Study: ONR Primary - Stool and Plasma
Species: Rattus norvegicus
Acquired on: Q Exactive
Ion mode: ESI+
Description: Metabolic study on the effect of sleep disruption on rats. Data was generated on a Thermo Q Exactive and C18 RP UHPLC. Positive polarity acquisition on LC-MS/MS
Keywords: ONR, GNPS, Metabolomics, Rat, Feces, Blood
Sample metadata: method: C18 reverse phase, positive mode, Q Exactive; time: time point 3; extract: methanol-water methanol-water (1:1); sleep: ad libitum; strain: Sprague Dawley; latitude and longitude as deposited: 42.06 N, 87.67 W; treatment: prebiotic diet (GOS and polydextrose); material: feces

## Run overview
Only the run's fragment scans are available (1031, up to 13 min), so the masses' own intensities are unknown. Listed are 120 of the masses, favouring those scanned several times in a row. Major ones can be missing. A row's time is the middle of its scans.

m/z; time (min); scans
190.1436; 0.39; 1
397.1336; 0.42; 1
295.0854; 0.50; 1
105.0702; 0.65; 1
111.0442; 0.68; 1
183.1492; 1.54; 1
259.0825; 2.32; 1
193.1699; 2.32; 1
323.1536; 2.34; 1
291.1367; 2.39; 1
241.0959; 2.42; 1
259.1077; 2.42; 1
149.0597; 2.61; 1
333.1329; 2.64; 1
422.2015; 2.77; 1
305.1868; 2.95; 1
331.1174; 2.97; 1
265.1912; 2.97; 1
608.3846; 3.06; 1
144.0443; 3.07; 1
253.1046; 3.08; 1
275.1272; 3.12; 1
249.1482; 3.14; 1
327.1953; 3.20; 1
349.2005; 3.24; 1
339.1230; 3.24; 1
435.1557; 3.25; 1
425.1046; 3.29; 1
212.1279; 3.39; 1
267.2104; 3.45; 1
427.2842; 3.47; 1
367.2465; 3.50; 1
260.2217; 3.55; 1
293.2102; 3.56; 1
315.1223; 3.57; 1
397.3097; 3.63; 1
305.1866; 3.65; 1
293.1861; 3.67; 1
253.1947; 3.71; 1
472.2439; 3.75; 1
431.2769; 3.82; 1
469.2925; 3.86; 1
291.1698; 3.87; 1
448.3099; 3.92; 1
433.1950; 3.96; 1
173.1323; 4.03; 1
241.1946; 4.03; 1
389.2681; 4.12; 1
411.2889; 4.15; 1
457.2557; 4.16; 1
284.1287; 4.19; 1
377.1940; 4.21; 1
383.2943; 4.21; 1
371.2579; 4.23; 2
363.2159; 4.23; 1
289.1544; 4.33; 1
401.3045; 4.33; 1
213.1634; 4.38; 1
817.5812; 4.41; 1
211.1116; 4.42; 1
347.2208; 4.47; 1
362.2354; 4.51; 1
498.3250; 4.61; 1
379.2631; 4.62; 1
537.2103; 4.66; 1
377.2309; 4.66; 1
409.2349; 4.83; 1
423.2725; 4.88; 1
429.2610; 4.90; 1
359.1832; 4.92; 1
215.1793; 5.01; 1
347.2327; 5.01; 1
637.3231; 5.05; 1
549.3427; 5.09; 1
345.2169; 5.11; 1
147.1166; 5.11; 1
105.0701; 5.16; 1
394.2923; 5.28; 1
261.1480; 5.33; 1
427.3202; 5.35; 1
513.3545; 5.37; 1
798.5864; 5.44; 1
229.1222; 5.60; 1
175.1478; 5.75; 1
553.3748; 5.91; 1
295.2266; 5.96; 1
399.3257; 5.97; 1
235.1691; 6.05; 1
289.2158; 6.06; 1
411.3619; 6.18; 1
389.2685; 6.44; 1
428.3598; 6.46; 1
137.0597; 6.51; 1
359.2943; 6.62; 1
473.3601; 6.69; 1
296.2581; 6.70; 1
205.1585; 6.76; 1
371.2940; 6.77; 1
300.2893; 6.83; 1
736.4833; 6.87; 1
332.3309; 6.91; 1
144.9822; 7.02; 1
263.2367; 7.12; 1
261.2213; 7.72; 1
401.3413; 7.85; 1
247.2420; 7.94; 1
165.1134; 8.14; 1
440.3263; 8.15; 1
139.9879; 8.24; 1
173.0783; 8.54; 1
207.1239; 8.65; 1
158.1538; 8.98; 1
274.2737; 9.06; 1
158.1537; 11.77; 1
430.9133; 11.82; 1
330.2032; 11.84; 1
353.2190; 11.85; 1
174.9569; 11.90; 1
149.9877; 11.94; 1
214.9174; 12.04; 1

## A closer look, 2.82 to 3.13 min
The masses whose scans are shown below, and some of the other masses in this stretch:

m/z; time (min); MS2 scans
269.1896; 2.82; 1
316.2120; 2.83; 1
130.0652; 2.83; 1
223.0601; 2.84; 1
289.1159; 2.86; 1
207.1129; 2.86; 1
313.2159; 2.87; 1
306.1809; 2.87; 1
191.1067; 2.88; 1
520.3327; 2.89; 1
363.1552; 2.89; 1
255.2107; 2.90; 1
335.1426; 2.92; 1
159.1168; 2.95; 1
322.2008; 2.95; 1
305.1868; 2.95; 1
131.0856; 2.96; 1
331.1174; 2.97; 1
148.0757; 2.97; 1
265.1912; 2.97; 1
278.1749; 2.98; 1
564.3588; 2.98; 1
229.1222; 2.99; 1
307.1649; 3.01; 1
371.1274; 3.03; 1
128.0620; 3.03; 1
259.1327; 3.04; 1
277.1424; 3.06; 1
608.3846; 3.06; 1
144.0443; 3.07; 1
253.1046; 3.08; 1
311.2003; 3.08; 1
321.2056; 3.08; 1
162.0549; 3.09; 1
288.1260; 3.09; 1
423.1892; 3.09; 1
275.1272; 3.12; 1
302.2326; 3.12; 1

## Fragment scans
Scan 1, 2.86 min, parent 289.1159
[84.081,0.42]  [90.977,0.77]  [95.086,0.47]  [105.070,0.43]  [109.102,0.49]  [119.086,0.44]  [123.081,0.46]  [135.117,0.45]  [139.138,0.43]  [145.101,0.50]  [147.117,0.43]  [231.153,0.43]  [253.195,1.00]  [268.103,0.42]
Best ion formula, uncertain: C13H18N2NaO4+. (p = 0.46).
Peaks: m/z 147.117 C11H15+ | m/z 145.101 C11H13+ | m/z 135.117 C10H15+ | m/z 123.081 C8H11O+ | m/z 119.086 C9H11+ | m/z 109.102 C8H13+ | m/z 105.070 C8H9+ | m/z 95.086 C7H11+ | m/z 84.081 C5H10N+

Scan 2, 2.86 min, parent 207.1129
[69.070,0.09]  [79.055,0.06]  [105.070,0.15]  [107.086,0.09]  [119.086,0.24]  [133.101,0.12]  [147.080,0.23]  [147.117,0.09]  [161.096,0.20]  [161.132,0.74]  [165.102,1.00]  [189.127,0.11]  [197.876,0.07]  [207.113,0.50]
Best ion formula, uncertain: C11H15N2O2+. (p = 0.72).
Peaks: m/z 207.113 C11H15N2O2+ (precursor) | m/z 165.102 C9H13N2O+ (loss of C2H2O) | m/z 147.080 C10H11O+ (loss of CH4N2O) | m/z 133.101 C10H13+ (loss of CH2N2O2) | m/z 119.086 C9H11+ (loss of C2H4N2O2) | m/z 107.086 C8H11+ | m/z 105.070 C8H9+ | m/z 79.055 C6H7+ | m/z 69.070 C5H9+

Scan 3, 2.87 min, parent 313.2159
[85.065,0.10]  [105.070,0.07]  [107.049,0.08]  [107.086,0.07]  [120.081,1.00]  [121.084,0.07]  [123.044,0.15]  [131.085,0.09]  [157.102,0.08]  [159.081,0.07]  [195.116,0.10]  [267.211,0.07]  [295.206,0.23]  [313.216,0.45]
Mass differences fit H2O to 295.206. Small ions: 157.102 C12H13+, 131.085 C10H11+, 123.044 C7H7O2+, 120.081 C8H10N+, 107.086 C8H11+, 107.049 C7H7O+, 105.070 C8H9+, 85.065 C5H9O+.

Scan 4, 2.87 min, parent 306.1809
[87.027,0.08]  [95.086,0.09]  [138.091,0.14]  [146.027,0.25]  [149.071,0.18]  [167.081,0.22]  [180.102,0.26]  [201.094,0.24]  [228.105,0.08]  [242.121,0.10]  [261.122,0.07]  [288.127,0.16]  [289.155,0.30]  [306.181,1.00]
Best ion formula, uncertain: C16H24N3O3+. A better scan would help confirm this. (p = 0.80).
Peaks: m/z 306.181 C16H24N3O3+ (precursor) | m/z 289.155 C16H21N2O3+ (loss of NH3) | m/z 180.102 C10H14NO2+ | m/z 167.081 C8H11N2O2+ | m/z 149.071 C8H9N2O+ | m/z 138.091 C8H12NO+ | m/z 95.086 C7H11+

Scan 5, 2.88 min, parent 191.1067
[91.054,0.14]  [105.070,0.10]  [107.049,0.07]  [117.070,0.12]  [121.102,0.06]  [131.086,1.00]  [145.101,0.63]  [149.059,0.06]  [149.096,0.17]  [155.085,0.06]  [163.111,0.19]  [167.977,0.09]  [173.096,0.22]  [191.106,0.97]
Ion formula C12H15O2+; adduct and structure open. (p = 1.00).
Peaks: m/z 191.106 C12H15O2+ (precursor) | m/z 173.096 C12H13O+ (loss of H2O) | m/z 163.111 C11H15O+ (loss of CO) | m/z 155.085 C12H11+ (loss of 2 H2O) | m/z 149.096 C10H13O+ (loss of C2H2O) | m/z 145.101 C11H13+ (loss of CH2O2) | m/z 131.086 C10H11+ (loss of C2H4O2) | m/z 121.102 C9H13+ (loss of C3H2O2) | m/z 117.070 C9H9+ (loss of C3H6O2) | m/z 107.049 C7H7O+ (loss of C5H8O) | m/z 105.070 C8H9+ (loss of C4H6O2) | m/z 91.054 C7H7+

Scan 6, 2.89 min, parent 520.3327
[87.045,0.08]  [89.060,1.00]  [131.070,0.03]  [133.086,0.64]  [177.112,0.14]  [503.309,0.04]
Neutral formula C22H46O12 ([M+NH4]+); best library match undecaethylene glycol, SMILES OCCOCCOCCOCCOCCOCCOCCOCCOCCOCCOCCO.
Peaks: m/z 177.112 C8H17O4+ | m/z 133.086 C6H13O3+ | m/z 131.070 C6H11O3+ | m/z 89.060 C4H9O2+ | m/z 87.045 C4H7O2+

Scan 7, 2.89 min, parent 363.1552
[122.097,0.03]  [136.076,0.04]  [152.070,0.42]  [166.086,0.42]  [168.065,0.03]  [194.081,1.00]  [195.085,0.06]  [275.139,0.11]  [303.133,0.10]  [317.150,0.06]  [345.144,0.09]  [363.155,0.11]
Best ion formula, uncertain: C18H23N2O6+. (p = 0.50).
Peaks: m/z 363.155 C18H23N2O6+ (precursor) | m/z 345.144 C18H21N2O5+ (loss of H2O) | m/z 317.150 C17H21N2O4+ (loss of CH2O2) | m/z 303.133 C16H19N2O4+ (loss of C2H4O2) | m/z 275.139 C15H19N2O3+ (loss of C3H4O3) | m/z 194.081 C10H12NO3+ | m/z 166.086 C9H12NO2+ | m/z 152.070 C8H10NO2+ | m/z 136.076 C8H10NO+

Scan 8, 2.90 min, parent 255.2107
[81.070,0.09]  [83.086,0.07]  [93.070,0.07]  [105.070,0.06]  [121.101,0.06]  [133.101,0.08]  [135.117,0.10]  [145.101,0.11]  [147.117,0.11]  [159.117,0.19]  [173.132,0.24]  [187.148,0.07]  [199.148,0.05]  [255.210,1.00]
Ion formula C19H27+; adduct and structure open. (p = 1.00).
Peaks: m/z 255.210 C19H27+ (precursor) | m/z 199.148 C15H19+ (loss of C4H8) | m/z 187.148 C14H19+ (loss of C5H8) | m/z 173.132 C13H17+ (loss of C6H10) | m/z 159.117 C12H15+ (loss of C7H12) | m/z 147.117 C11H15+ | m/z 145.101 C11H13+ | m/z 135.117 C10H15+ | m/z 133.101 C10H13+ | m/z 121.101 C9H13+ | m/z 105.070 C8H9+ | m/z 93.070 C7H9+ | m/z 83.086 C6H11+ | m/z 81.070 C6H9+

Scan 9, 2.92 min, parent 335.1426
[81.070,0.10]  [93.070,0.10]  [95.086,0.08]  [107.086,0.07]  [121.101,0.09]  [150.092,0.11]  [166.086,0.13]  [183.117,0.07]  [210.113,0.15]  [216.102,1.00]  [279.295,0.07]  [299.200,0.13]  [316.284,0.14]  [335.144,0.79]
Tentative formulas, best first: C17H23N2O3S+, score 0.30. Small ions: 166.086 C9H12NO2+, 121.101 C9H13+, 107.086 C8H11+, 95.086 C7H11+, 93.070 C7H9+, 81.070 C6H9+.

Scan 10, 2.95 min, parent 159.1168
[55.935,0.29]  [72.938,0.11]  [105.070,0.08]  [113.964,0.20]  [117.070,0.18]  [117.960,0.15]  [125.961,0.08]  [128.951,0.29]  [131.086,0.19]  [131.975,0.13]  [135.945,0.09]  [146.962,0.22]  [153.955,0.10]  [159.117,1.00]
Ion formula C12H15+; adduct and structure open. A better scan would help confirm this.

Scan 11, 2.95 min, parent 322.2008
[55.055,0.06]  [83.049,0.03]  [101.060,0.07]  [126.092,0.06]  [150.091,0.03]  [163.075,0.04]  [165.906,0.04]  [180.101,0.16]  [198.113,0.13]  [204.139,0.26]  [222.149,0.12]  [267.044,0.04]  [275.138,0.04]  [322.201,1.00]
Ion formula C18H28NO4+; adduct and structure open. (p = 0.97).
Peaks: m/z 322.201 C18H28NO4+ (precursor) | m/z 222.149 C13H20NO2+ | m/z 204.139 C13H18NO+ | m/z 198.113 C10H16NO3+ | m/z 180.101 C10H14NO2+ | m/z 163.075 C10H11O2+ | m/z 150.091 C9H12NO+ | m/z 126.092 C7H12NO+ | m/z 101.060 C5H9O2+ | m/z 83.049 C5H7O+ | m/z 55.055 C4H7+

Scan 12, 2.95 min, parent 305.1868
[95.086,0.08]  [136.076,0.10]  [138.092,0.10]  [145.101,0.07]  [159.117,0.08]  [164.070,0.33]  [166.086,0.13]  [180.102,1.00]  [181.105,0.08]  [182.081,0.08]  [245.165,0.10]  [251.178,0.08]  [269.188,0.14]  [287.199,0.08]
Best ion formula, uncertain: C17H25N2O3+. A better scan would help confirm this. (p = 0.87).
Peaks: m/z 245.165 C15H21N2O+ (loss of C2H4O2) | m/z 182.081 C9H12NO3+ | m/z 180.102 C10H14NO2+ | m/z 166.086 C9H12NO2+ | m/z 164.070 C9H10NO2+ | m/z 159.117 C12H15+ | m/z 145.101 C11H13+ | m/z 138.092 C8H12NO+ | m/z 136.076 C8H10NO+ | m/z 95.086 C7H11+

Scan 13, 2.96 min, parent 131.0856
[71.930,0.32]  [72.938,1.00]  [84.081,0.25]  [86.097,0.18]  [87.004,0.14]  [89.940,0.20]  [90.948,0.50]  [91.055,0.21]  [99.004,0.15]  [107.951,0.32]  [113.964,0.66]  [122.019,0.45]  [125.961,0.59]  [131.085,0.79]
Small ions: 91.055 C7H7+.

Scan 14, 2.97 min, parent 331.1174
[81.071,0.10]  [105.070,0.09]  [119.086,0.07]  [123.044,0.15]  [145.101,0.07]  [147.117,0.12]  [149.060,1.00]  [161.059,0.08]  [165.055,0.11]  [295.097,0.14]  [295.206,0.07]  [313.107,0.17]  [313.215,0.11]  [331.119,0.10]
C18H19O6+; most likely C18H18O6 as [M+H]+. No structure assigned. (p = 0.91).
Peaks: m/z 331.119 C18H19O6+ (precursor) | m/z 313.107 C18H17O5+ (loss of H2O) | m/z 295.097 C18H15O4+ (loss of 2 H2O) | m/z 165.055 C9H9O3+ | m/z 161.059 C10H9O2+ | m/z 149.060 C9H9O2+ | m/z 147.117 C11H15+ | m/z 145.101 C11H13+ | m/z 123.044 C7H7O2+ | m/z 119.086 C9H11+ | m/z 105.070 C8H9+ | m/z 81.071 C6H9+

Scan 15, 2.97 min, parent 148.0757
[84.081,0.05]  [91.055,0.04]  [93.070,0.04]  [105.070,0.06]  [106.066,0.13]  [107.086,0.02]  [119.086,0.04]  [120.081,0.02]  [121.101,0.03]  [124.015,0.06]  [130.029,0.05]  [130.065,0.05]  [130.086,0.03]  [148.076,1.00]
Ion formula C9H10NO+; adduct and structure open. (p = 0.98).
Peaks: m/z 148.076 C9H10NO+ (precursor) | m/z 130.065 C9H8N+ (loss of H2O) | m/z 120.081 C8H10N+ (loss of CO) | m/z 106.066 C7H8N+ (loss of C2H2O) | m/z 105.070 C8H9+ (loss of HNCO) | m/z 93.070 C7H9+ (loss of C2HNO) | m/z 91.055 C7H7+ (loss of C2H3NO)
Possible structures for C9H9NO [M+H]+ (probability): O=C1CCc2ccccc2N1: 13% | 2,3-dihydro-1H-quinolin-4-one, O=C1CCNc2ccccc21: 4% | Indole-3-carbinol, OCc1c[nH]c2ccccc12: 4% | other: 79%

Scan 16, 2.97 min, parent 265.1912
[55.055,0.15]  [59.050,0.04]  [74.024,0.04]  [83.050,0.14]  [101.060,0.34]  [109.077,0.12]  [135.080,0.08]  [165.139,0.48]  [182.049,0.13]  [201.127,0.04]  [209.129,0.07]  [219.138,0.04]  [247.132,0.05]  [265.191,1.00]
Best ion formula, uncertain: C15H25N2O2+. (p = 0.63).
Peaks: m/z 265.191 C15H25N2O2+ (precursor) | m/z 219.138 C14H19O2+ (loss of CH6N2) | m/z 209.129 C11H17N2O2+ (loss of C4H8) | m/z 201.127 C14H17O+ | m/z 165.139 C10H17N2+ | m/z 135.080 C9H11O+ | m/z 109.077 C6H9N2+ | m/z 101.060 C5H9O2+ | m/z 83.050 C5H7O+ | m/z 74.024 C2H4NO2+ | m/z 59.050 C3H7O+ | m/z 55.055 C4H7+

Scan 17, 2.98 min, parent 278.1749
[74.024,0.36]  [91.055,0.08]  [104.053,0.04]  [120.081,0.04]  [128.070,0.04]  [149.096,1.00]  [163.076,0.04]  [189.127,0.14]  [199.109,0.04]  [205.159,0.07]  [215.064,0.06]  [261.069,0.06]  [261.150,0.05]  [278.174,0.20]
Ion formula C16H24NO3+; adduct and structure open. (p = 0.99).
Peaks: m/z 278.174 C16H24NO3+ (precursor) | m/z 261.150 C16H21O3+ (loss of NH3) | m/z 205.159 C14H21O+ (loss of C2H3NO2) | m/z 189.127 C13H17O+ (loss of C3H7NO2) | m/z 163.076 C10H11O2+ | m/z 149.096 C10H13O+ | m/z 128.070 C6H10NO2+ | m/z 91.055 C7H7+ | m/z 74.024 C2H4NO2+

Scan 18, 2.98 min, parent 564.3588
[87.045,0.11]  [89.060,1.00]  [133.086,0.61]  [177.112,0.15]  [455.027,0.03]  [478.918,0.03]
dodecaethylene glycol, OCCOCCOCCOCCOCCOCCOCCOCCOCCOCCOCCOCCO; C24H50O13, [M+NH4]+. No standard was run. (p = 0.97).
Peaks: m/z 177.112 C8H17O4+ | m/z 133.086 C6H13O3+ | m/z 89.060 C4H9O2+ | m/z 87.045 C4H7O2+
Possible structures for C24H50O13 [M+NH4]+ (probability): dodecaethylene glycol, OCCOCCOCCOCCOCCOCCOCCOCCOCCOCCOCCOCCO: 97% | other: 3%

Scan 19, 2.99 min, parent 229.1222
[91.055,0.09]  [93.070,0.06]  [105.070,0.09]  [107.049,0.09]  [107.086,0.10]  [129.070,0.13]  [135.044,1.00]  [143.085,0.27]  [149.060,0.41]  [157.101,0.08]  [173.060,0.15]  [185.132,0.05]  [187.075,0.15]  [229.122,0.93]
Ion formula C15H17O2+; adduct and structure open. (p = 0.99).
Peaks: m/z 229.122 C15H17O2+ (precursor) | m/z 187.075 C12H11O2+ (loss of C3H6) | m/z 185.132 C14H17+ (loss of CO2) | m/z 173.060 C11H9O2+ (loss of C4H8) | m/z 157.101 C12H13+ (loss of C3H4O2) | m/z 149.060 C9H9O2+ (loss of C6H8) | m/z 143.085 C11H11+ (loss of C4H6O2) | m/z 135.044 C8H7O2+ (loss of C7H10) | m/z 129.070 C10H9+ | m/z 107.086 C8H11+ | m/z 107.049 C7H7O+ | m/z 105.070 C8H9+ | m/z 93.070 C7H9+ | m/z 91.055 C7H7+

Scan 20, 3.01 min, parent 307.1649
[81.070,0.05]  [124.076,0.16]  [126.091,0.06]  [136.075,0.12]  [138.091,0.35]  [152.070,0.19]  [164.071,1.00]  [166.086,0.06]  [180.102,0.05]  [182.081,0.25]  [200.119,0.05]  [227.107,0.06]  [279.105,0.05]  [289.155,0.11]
Best ion formula, uncertain: C16H23N2O4+. A better scan would help confirm this. (p = 0.70).
Peaks: m/z 289.155 C16H21N2O3+ (loss of H2O) | m/z 227.107 C15H15O2+ | m/z 182.081 C9H12NO3+ | m/z 180.102 C10H14NO2+ | m/z 166.086 C9H12NO2+ | m/z 164.071 C9H10NO2+ | m/z 152.070 C8H10NO2+ | m/z 138.091 C8H12NO+ | m/z 136.075 C8H10NO+ | m/z 126.091 C7H12NO+ | m/z 124.076 C7H10NO+ | m/z 81.070 C6H9+

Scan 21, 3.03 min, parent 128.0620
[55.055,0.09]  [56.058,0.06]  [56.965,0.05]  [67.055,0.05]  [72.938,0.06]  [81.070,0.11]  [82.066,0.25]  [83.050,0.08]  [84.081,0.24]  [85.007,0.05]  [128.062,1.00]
No confident match or formula.

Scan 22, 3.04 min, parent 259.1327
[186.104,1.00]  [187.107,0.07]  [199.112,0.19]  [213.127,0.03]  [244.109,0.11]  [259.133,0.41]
Ion formula C16H19O3+; adduct and structure open. (p = 0.99).
Peaks: m/z 259.133 C16H19O3+ (precursor) | m/z 244.109 C15H16O3+• | m/z 199.112 C14H15O+ (loss of C2H4O2) | m/z 186.104 C13H14O+•

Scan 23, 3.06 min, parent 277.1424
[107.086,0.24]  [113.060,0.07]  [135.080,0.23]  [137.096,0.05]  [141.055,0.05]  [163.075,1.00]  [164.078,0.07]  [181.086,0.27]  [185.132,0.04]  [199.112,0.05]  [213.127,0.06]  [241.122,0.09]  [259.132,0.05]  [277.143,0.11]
Ion formula C16H21O4+; adduct and structure open. (p = 1.00).
Peaks: m/z 277.143 C16H21O4+ (precursor) | m/z 241.122 C16H17O2+ (loss of 2 H2O) | m/z 213.127 C15H17O+ (loss of CH2O2 + H2O) | m/z 199.112 C14H15O+ (loss of C2H6O3) | m/z 181.086 C10H13O3+ (loss of C6H8O) | m/z 163.075 C10H11O2+ | m/z 141.055 C7H9O3+ | m/z 137.096 C9H13O+ | m/z 135.080 C9H11O+ | m/z 113.060 C6H9O2+ | m/z 107.086 C8H11+
Possible structures for C16H20O4 [M+H]+ (probability): CC1=C(C)C(=O)C(CCC2(C)CCC(=O)O2)=C(C)C1=O: 15% | CC(=CCC1=C(C)C(=O)C(C)=C(C)C1=O)CCC(=O)O: 9% | other: 76%

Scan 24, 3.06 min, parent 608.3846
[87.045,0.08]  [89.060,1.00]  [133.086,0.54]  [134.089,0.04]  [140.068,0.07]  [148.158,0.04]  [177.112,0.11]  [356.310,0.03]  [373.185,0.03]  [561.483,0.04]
HO-PEG13-OH, OCCOCCOCCOCCOCCOCCOCCOCCOCCOCCOCCOCCOCCO; C26H54O14, [M+NH4]+. No standard was run. (p = 0.96). Likely class: Organooxygen compounds.
Peaks: m/z 177.112 C8H17O4+ | m/z 133.086 C6H13O3+ | m/z 89.060 C4H9O2+ | m/z 87.045 C4H7O2+
Possible structures for C26H54O14 [M+NH4]+ (probability): HO-PEG13-OH, OCCOCCOCCOCCOCCOCCOCCOCCOCCOCCOCCOCCOCCO: 96% | other: 4%

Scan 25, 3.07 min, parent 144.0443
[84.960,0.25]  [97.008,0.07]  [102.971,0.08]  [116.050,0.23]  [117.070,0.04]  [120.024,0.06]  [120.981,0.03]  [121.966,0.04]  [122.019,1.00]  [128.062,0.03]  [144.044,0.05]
Best ion formula, uncertain: C9H6NO+. A better scan would help confirm this. Much of the strong signal is not assigned to this ion.

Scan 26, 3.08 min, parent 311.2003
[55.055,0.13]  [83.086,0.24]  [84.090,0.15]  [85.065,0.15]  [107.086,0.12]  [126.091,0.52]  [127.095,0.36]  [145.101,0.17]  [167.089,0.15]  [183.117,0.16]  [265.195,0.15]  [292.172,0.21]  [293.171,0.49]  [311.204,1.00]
Mass differences fit CH2O2 to 265.195. Small ions: 145.101 C11H13+, 107.086 C8H11+, 85.065 C5H9O+, 83.086 C6H11+.

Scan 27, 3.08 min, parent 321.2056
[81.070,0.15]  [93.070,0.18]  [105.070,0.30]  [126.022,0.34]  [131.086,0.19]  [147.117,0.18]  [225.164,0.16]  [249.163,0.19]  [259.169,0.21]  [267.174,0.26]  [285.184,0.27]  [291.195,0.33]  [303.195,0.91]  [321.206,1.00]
C19H29O4+; most likely C19H28O4 as [M+H]+. No structure assigned. (p = 0.90).
Peaks: m/z 321.206 C19H29O4+ (precursor) | m/z 303.195 C19H27O3+ (loss of H2O) | m/z 291.195 C18H27O3+ (loss of CH2O) | m/z 267.174 C19H23O+ (loss of 3 H2O) | m/z 259.169 C17H23O2+ (loss of C2H6O2) | m/z 225.164 C17H21+ | m/z 147.117 C11H15+ | m/z 131.086 C10H11+ | m/z 105.070 C8H9+ | m/z 93.070 C7H9+ | m/z 81.070 C6H9+
Possible structures for C19H28O4 [M+H]+ (probability): CC12CCC3C(CC(=O)C4CC(O)C(O)CC43C)C1CCC2=O: 24% | CC12CCC3C(CC(=O)C4(O)CC(O)CCC34C)C1CCC2=O: 5% | other: 71%

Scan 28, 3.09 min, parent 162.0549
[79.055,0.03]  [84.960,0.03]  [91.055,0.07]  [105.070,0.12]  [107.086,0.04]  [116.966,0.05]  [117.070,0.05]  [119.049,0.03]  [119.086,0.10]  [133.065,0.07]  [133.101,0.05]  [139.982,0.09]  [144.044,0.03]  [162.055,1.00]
Best ion formula, uncertain: C9H8NO2+.

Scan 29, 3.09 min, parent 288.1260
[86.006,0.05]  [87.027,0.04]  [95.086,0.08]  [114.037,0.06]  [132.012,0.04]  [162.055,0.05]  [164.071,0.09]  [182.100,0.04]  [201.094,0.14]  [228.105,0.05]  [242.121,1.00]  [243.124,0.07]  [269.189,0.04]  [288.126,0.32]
C13H22NO4S+; most likely C13H21NO4S as [M+H]+. No structure assigned. (p = 0.71). Likely class: Carboxylic acids and derivatives.
Peaks: m/z 288.126 C13H22NO4S+ (precursor) | m/z 242.121 C12H20NO2S+ (loss of CH2O2) | m/z 228.105 C11H18NO2S+ (loss of C2H4O2) | m/z 201.094 C10H17O2S+ (loss of C3H5NO2) | m/z 182.100 C10H16NS+ | m/z 164.071 C9H10NO2+ | m/z 132.012 C4H6NO2S+ | m/z 114.037 C5H8NS+ | m/z 95.086 C7H11+ | m/z 87.027 C4H7S+ | m/z 86.006 C3H4NS+

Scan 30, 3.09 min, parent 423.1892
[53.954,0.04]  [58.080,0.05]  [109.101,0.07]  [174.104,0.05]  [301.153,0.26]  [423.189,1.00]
Best ion formula, uncertain: C22H28N2NaO5+. This ion alone may not settle the call. (p = 0.72).
Peaks: m/z 423.189 C22H28N2NaO5+ (precursor) | m/z 301.153 C15H22N2NaO3+ | m/z 174.104 C12H14O+• | m/z 109.101 C8H13+

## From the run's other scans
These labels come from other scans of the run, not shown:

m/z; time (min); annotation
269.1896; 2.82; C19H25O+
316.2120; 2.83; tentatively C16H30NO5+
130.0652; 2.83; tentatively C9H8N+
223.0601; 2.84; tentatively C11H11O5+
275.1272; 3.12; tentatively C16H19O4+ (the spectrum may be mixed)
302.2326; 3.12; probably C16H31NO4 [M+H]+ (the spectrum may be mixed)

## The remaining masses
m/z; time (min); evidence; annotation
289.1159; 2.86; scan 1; tentatively C13H18N2NaO4+
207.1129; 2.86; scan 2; tentatively C11H15N2O2+
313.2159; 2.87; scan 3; unassigned
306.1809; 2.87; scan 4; tentatively C16H24N3O3+
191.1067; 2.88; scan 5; C12H15O2+
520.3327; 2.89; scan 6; putatively undecaethylene glycol, C22H46O12 [M+NH4]+, usually a lab contaminant
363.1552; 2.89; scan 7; tentatively C18H23N2O6+
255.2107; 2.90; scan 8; C19H27+
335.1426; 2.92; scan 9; unassigned
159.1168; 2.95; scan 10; probably C12H15+
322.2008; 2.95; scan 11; C18H28NO4+
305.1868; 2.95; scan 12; tentatively C17H25N2O3+
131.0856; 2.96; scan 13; unassigned
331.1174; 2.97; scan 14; probably C18H18O6 [M+H]+
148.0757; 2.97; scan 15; C9H10NO+
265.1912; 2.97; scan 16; tentatively C15H25N2O2+
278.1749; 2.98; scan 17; C16H24NO3+
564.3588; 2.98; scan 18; dodecaethylene glycol, C24H50O13 [M+NH4]+, usually a lab contaminant
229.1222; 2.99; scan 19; C15H17O2+
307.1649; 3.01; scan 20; tentatively C16H23N2O4+
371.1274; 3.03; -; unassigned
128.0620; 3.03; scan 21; unassigned
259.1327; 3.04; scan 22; C16H19O3+
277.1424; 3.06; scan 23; C16H21O4+
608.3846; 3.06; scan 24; HO-PEG13-OH, C26H54O14 [M+NH4]+, usually a lab contaminant
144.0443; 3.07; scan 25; tentatively C9H6NO+ (the spectrum may be mixed)
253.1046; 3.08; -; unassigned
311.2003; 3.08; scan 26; unassigned
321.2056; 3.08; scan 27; probably C19H28O4 [M+H]+
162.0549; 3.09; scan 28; tentatively C9H8NO2+
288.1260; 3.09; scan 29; probably C13H21NO4S [M+H]+
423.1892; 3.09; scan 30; tentatively C22H28N2NaO5+